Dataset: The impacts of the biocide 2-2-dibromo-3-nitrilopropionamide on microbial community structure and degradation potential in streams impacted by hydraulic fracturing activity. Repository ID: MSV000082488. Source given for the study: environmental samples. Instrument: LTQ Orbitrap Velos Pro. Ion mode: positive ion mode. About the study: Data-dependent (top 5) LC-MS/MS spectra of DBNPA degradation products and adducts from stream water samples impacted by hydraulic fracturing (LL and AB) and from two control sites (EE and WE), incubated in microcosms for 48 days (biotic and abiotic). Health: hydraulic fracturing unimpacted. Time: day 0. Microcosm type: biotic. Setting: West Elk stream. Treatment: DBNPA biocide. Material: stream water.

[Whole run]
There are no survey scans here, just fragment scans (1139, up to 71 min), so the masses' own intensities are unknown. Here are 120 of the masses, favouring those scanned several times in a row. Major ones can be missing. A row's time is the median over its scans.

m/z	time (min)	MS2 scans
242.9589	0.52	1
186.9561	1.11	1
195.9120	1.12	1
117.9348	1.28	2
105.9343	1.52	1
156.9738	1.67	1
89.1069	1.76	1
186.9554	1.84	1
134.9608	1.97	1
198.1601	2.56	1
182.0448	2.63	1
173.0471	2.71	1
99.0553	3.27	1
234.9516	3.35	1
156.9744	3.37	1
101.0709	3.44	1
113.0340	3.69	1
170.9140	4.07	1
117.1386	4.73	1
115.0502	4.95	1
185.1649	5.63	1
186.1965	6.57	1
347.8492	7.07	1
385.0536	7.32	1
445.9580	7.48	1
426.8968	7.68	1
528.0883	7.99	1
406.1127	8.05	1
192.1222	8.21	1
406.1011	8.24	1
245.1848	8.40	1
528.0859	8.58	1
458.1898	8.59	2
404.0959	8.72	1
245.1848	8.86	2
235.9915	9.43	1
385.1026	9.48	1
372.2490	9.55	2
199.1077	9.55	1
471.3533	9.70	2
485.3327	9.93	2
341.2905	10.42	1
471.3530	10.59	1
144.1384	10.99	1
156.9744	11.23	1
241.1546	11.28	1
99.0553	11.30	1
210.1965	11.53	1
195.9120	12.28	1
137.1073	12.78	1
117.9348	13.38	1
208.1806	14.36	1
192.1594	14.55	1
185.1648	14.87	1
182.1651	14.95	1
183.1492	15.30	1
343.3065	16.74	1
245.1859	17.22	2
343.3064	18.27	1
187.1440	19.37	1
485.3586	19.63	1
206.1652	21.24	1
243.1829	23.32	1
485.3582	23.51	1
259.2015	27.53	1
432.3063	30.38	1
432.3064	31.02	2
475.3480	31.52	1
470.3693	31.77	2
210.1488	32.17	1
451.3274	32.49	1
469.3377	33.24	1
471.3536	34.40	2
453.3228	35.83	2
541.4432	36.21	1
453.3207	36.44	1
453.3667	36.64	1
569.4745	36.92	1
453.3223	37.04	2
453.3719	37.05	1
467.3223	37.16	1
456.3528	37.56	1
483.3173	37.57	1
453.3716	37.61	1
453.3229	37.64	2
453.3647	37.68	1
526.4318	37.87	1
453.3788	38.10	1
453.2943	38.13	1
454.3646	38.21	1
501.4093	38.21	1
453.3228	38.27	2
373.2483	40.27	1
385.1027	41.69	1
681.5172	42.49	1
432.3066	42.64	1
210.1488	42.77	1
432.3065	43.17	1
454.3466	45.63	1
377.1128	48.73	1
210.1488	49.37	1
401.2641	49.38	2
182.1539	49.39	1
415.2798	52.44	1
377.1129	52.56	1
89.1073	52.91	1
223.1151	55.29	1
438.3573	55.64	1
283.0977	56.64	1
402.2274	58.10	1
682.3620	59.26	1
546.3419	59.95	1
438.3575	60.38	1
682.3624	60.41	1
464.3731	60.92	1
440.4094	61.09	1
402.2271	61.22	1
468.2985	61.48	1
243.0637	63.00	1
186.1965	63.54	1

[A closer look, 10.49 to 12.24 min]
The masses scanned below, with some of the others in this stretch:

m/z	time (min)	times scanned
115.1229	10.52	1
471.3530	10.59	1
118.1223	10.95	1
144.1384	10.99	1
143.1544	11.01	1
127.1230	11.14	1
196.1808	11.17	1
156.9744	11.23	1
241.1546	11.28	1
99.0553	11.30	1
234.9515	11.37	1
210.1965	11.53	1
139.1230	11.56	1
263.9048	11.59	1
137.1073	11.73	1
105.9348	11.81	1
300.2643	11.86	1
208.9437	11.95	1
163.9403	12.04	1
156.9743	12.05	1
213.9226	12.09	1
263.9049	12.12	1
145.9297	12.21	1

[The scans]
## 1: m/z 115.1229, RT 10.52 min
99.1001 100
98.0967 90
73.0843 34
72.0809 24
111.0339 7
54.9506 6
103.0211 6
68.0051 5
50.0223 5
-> C6H15N2+; most likely C6H14N2 as [M+H]+. No structure assigned. Much of the strong signal is not assigned to this ion.

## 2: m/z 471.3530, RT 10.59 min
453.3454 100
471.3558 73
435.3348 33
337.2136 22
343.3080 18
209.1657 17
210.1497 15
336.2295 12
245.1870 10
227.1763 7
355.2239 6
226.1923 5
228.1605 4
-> [M+H]+ of C24H46N4O5; a weak lead is NCCCCCCNC(=O)CCCCC(=O)NCCCCCCNC(=O)CCCCC(=O)O or something close to it. Confidence 0.52. Likely class: Fatty Acyls.
Peak formulas, by exact mass:
- 471.3558: precursor
- 453.3454: C24H45N4O4+ (H2O lost)
- 435.3348: C24H43N4O3+ (2 H2O lost)
- 355.2239: C18H31N2O5+ (C6H16N2 lost)
- 343.3080: C18H39N4O2+ (C6H8O3 lost)
- 336.2295: C20H32O4+•
- 245.1870: C12H25N2O3+
- 227.1763: C12H23N2O2+
- 226.1923: C12H24N3O+
- 210.1497: C12H20NO2+
- 209.1657: C12H21N2O+
Structure candidates for C24H46N4O5 [M+H]+, most likely first:
- 44% NCCCCCCNC(=O)CCCCC(=O)NCCCCCCNC(=O)CCCCC(=O)O
- 56% not listed

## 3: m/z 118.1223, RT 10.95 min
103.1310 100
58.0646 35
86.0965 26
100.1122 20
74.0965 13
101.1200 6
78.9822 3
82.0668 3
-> C6H16NO+; most likely C6H15NO as [M+H]+. No structure assigned. Much of the strong signal is not assigned to this ion.

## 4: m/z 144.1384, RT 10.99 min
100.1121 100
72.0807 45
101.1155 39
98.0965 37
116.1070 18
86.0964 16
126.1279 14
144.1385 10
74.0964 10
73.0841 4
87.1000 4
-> C8H18NO+; most likely C8H17NO as [M+H]+. No structure assigned. Confidence 0.89.
Peak formulas, by exact mass:
- 144.1385: precursor
- 126.1279: C8H16N+ (H2O lost)
- 116.1070: C6H14NO+ (C2H4 lost)
- 100.1121: C6H14N+ (C2H4O lost)
- 98.0965: C6H12N+ (C2H6O lost)
- 86.0964: C5H12N+ (C3H6O lost)
- 74.0964: C4H12N+ (C4H6O lost)
- 72.0807: C4H10N+ (C4H8O lost)
Structure candidates for C8H17NO [M+H]+, most likely first:
- 13% 3-(diethylamino)butan-2-one, CCN(CC)C(C)C(C)=O
- 87% not listed

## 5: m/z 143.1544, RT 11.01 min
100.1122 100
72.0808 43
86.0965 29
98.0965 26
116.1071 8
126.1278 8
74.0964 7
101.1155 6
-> The ion is C8H19N2+. Confidence 1.00.
Peak formulas, by exact mass:
- 126.1278: C8H16N+ (NH3 lost)
- 100.1122: C6H14N+ (C2H5N lost)
- 98.0965: C6H12N+ (C2H7N lost)
- 86.0965: C5H12N+ (C3H7N lost)
- 74.0964: C4H12N+ (C4H7N lost)
- 72.0808: C4H10N+ (C4H9N lost)

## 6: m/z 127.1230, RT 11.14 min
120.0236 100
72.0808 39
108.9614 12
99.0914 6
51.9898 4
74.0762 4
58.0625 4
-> C7H15N2+; most likely C7H14N2 as [M+H]+. No structure assigned. Much of the strong signal is not assigned to this ion.

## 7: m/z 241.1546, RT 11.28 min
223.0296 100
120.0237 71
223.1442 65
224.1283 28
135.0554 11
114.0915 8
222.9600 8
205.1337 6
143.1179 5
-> Best ion formula, uncertain: C12H21N2O3+. A better scan would help confirm this. Much of the strong signal is not assigned to this ion.

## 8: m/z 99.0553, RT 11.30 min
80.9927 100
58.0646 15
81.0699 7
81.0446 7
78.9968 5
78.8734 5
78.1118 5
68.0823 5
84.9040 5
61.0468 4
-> Best ion formula, uncertain: C4H7N2O+. This spectrum alone may not be enough to confirm it. Much of the strong signal is not assigned to this ion.

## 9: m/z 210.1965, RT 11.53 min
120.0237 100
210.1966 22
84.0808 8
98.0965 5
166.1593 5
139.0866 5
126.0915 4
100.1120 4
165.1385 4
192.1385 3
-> Low-mass fragments fit 166.1593 C11H20N+, 98.0965 C6H12N+, 84.0808 C5H10N+.

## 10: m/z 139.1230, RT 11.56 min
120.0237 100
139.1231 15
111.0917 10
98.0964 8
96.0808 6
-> C8H15N2+; most likely C8H14N2 as [M+H]+. No structure assigned. Much of the strong signal is not assigned to this ion.

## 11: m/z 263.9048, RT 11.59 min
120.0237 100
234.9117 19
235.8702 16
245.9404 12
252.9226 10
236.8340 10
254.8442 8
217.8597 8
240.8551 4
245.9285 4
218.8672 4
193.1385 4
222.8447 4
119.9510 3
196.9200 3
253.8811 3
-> Likely inorganic or metal-containing ion. Confidence 0.80.

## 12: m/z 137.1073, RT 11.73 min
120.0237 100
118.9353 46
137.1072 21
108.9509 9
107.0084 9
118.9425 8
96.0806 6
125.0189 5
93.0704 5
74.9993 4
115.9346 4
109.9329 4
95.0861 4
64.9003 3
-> Best ion formula, uncertain: C8H13N2+. Much of the strong signal is not assigned to this ion.

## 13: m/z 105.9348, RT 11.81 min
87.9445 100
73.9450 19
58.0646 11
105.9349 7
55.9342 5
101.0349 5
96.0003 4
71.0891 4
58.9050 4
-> Likely inorganic or metal-containing ion. Confidence 0.80.

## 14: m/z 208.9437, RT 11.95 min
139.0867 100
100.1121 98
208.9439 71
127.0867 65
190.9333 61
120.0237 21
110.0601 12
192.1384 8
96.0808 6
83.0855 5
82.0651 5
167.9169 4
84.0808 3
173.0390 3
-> Precursor loses H2O to 190.9333.

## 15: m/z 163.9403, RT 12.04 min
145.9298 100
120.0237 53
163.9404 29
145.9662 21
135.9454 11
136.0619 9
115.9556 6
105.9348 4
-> Likely inorganic or metal-containing ion. Confidence 0.80.

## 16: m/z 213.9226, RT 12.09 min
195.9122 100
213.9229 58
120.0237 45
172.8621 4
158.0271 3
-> C5H3Cl3NO2+; most likely C5H2Cl3NO2 as [M+H]+. No structure assigned. Confidence 0.91.
Peak formulas, by exact mass:
- 213.9229: precursor
- 195.9122: C5HCl3NO+ (H2O lost)
Structure candidates for C5H2Cl3NO2 [M+H]+, most likely first:
- 27% 3,4,5-trichloro-1H-pyrrole-2-carboxylic acid, O=C(O)c1[nH]c(Cl)c(Cl)c1Cl
- 14% 3,4,5-trichloro-6-hydroxy-1H-pyridin-2-one, O=c1[nH]c(O)c(Cl)c(Cl)c1Cl
- 4% 3,5,6-trichloro-4-hydroxy-1H-pyridin-2-one, O=c1[nH]c(Cl)c(Cl)c(O)c1Cl
- 55% not listed

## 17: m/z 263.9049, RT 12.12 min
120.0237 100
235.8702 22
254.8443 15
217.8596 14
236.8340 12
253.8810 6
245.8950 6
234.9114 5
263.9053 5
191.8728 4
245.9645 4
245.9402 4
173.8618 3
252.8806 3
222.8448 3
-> Likely inorganic or metal-containing ion. Confidence 0.80.

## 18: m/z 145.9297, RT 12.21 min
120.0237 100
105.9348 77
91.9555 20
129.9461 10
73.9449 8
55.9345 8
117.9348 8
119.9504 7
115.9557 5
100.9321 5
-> Likely inorganic or metal-containing ion. Confidence 0.80.

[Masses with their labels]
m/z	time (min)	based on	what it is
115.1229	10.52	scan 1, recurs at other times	probably C6H14N2 [M+H]+ (the spectrum may be mixed) (perhaps background, or a peak's tail)
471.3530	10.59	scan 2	tentatively NCCCCCCNC(=O)CCCCC(=O)NCCCCCCNC(=O)CCCCC(=O)O or an isomer, C24H46N4O5 [M+H]+, usually a lab contaminant
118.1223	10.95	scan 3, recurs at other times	probably C6H15NO [M+H]+ (the spectrum may be mixed) (perhaps background, or a peak's tail)
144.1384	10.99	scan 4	probably C8H17NO [M+H]+
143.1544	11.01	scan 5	C8H19N2+
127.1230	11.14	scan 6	probably C7H14N2 [M+H]+ (the spectrum may be mixed)
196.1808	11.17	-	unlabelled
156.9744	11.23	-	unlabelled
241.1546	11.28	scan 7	tentatively C12H21N2O3+ (the spectrum may be mixed)
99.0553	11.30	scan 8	tentatively C4H7N2O+ (the spectrum may be mixed)
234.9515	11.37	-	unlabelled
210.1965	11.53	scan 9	unlabelled
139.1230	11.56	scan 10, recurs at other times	probably C8H14N2 [M+H]+ (the spectrum may be mixed) (perhaps background, or a peak's tail)
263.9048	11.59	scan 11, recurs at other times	probably an inorganic or metal-containing ion (perhaps background, or a peak's tail)
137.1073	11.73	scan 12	tentatively C8H13N2+ (the spectrum may be mixed)
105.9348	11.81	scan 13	probably an inorganic or metal-containing ion
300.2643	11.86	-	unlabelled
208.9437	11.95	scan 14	unlabelled
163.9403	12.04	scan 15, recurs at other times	probably an inorganic or metal-containing ion (perhaps background, or a peak's tail)
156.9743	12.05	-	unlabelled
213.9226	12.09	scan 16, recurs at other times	probably C5H2Cl3NO2 [M+H]+ (perhaps background, or a peak's tail)
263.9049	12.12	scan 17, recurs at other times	probably an inorganic or metal-containing ion (perhaps background, or a peak's tail)
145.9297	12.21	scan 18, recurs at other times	probably an inorganic or metal-containing ion (perhaps background, or a peak's tail)